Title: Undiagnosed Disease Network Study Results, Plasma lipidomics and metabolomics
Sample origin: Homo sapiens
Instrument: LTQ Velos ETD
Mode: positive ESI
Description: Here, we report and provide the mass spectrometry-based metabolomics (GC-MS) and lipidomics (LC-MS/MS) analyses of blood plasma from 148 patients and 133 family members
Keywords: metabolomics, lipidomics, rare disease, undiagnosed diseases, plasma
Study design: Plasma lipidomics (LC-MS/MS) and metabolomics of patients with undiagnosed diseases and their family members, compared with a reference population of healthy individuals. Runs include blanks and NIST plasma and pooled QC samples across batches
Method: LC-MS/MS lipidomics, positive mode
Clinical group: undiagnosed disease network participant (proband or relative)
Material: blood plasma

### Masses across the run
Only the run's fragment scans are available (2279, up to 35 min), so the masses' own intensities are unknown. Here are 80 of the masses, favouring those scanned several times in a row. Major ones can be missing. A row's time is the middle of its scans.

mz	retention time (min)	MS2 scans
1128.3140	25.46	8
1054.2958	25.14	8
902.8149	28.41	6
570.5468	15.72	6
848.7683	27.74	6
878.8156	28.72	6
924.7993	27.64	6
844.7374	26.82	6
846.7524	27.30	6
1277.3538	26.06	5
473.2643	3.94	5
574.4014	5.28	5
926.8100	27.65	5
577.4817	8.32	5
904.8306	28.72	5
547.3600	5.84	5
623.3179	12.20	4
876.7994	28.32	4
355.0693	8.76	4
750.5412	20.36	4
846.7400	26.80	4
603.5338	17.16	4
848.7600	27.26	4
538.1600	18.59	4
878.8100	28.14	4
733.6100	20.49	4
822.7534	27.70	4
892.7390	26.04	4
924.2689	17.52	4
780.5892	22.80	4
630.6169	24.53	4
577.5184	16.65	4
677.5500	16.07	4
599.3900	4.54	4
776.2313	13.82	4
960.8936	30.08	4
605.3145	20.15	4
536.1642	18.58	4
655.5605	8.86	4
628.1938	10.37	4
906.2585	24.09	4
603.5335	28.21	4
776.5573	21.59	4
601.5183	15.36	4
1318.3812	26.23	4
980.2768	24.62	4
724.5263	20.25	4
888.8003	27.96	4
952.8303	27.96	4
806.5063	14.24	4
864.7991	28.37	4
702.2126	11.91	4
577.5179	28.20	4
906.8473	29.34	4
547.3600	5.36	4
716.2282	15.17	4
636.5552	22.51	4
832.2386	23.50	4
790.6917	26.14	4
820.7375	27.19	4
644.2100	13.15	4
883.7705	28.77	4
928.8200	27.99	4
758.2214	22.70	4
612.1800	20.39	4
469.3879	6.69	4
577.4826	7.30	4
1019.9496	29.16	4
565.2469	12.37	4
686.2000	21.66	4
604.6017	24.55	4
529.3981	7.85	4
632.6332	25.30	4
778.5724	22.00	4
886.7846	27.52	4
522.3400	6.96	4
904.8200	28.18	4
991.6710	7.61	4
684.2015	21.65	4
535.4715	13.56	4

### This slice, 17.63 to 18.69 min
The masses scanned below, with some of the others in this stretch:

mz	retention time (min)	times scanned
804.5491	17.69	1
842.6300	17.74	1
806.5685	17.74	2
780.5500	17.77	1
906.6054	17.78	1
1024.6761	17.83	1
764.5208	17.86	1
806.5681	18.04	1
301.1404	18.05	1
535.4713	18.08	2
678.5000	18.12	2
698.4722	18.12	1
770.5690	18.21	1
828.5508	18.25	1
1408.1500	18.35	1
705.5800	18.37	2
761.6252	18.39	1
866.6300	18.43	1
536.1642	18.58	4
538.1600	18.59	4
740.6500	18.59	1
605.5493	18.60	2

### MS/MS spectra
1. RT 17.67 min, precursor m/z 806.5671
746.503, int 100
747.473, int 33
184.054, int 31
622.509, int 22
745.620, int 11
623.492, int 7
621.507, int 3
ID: Tentative composition C46H81NO8P+. This scan alone may not settle the call. Much of the strong signal is not assigned to this ion.

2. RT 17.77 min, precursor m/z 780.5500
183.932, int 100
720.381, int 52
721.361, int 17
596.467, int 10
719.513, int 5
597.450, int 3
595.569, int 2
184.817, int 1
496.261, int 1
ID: Tentative composition C44H79NO8P+. This scan alone may not settle the call. Much of the strong signal is not assigned to this ion.

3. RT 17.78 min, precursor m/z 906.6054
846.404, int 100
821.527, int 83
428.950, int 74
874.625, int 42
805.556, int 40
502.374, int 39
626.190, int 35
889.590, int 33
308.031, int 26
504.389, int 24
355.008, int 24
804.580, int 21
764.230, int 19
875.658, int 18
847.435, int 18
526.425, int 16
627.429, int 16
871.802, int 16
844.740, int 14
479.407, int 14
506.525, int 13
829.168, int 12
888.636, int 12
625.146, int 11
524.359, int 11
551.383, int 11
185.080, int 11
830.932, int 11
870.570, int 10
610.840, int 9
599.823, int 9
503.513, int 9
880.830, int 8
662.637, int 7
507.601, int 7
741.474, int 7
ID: Tentative composition C47H89NO13P+. Another ion of the same compound would help confirm this.

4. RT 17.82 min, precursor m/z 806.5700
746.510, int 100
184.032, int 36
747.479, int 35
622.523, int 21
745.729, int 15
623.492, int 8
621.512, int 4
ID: Tentative composition C46H81NO8P+. This scan alone may not settle the call.
Peak assignments: m/z 746.510 C43H73NO7P+ loss of C3H8O

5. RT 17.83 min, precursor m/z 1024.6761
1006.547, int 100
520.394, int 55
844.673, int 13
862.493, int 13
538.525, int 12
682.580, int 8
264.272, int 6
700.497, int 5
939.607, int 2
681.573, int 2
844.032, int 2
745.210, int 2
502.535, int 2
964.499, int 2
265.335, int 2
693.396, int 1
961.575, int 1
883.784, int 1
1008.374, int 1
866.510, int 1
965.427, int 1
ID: Tentative composition C52H98NO18+. Much of the strong signal is not assigned to this ion.

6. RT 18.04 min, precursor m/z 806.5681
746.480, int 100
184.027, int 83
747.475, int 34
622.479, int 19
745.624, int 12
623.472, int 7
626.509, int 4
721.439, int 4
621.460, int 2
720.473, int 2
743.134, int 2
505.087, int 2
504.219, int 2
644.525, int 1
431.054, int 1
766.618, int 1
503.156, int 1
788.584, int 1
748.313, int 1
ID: Tentative composition C46H81NO8P+. Much of the strong signal is not assigned to this ion.

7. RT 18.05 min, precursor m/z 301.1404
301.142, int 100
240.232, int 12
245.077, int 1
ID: Tentative composition C16H22NaO4+. This scan alone may not settle the call.

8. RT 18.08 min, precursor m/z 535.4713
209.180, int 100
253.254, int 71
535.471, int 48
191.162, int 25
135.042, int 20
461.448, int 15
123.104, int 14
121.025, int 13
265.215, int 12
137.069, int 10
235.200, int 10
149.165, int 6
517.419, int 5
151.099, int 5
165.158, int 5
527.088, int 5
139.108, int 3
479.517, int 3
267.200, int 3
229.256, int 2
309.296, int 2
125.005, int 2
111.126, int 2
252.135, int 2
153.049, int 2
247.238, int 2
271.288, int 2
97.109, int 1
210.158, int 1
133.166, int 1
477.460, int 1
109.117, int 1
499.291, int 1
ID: Composition C34H63O4+; not identified further. This scan alone may not settle the call. Much of the strong signal is not assigned to this ion.

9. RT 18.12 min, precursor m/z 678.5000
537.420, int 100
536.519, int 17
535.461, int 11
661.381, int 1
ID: Reads as inorganic or metal-containing ion. This scan alone may not settle the call.

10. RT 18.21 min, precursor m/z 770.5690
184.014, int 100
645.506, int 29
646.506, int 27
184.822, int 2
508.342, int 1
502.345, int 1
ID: Tentative composition C43H81NO8P+. Class: Glycerophospholipids.

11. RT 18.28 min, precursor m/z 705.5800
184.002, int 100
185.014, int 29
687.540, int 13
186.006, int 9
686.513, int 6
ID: Tentative composition C40H82O7P+. This scan alone may not settle the call.

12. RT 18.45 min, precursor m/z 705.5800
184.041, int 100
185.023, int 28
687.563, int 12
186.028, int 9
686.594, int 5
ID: Tentative composition C40H82O7P+. This scan alone may not settle the call. Much of the strong signal is not assigned to this ion.

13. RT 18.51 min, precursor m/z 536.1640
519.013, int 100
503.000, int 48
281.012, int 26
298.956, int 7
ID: Reads as siloxane background ion. This scan alone may not settle the call.

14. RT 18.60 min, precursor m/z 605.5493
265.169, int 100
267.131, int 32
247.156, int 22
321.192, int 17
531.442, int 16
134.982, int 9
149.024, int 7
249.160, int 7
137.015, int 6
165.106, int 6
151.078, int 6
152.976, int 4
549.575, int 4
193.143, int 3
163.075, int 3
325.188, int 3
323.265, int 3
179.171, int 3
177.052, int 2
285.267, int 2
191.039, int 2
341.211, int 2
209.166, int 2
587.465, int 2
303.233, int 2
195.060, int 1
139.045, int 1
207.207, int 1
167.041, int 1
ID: Composition C39H73O4+; not identified further. This scan alone may not settle the call. Much of the strong signal is not assigned to this ion.

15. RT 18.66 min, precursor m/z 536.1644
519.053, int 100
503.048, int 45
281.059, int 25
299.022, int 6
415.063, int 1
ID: Reads as siloxane background ion. This scan alone may not settle the call.

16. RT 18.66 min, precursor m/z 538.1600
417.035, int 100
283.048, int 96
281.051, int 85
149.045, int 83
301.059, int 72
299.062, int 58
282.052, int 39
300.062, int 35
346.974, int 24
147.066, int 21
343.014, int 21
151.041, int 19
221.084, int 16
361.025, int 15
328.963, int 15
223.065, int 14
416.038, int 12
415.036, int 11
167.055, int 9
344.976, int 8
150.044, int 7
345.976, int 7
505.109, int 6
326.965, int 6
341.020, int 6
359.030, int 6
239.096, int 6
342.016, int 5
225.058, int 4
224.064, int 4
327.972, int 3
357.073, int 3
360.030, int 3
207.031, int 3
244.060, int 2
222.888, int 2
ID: By mass alone: 149.045 C5H9O5+, 147.066 C6H11O4+.

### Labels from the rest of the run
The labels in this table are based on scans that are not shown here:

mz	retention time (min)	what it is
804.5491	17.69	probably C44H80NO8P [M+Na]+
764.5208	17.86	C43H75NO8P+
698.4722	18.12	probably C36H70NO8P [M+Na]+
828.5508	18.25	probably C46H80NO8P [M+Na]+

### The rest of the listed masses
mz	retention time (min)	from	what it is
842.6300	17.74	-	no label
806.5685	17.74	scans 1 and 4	tentatively C46H81NO8P+ (the spectrum may be mixed)
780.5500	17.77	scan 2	tentatively C44H79NO8P+ (the spectrum may be mixed)
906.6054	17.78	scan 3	tentatively C47H89NO13P+
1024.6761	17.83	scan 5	tentatively C52H98NO18+ (the spectrum may be mixed)
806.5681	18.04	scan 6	tentatively C46H81NO8P+ (the spectrum may be mixed)
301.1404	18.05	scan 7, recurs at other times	tentatively C16H22NaO4+ (perhaps background, or a peak's tail)
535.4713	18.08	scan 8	probably C34H63O4+ (the spectrum may be mixed)
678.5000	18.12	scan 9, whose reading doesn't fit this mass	no label
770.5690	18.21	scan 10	tentatively C43H81NO8P+
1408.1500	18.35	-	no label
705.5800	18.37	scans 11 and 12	tentatively C40H82O7P+
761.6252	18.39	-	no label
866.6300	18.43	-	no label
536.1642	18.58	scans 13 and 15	probably a siloxane background ion
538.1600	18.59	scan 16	no label
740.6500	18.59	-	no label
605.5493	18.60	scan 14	probably C39H73O4+ (the spectrum may be mixed)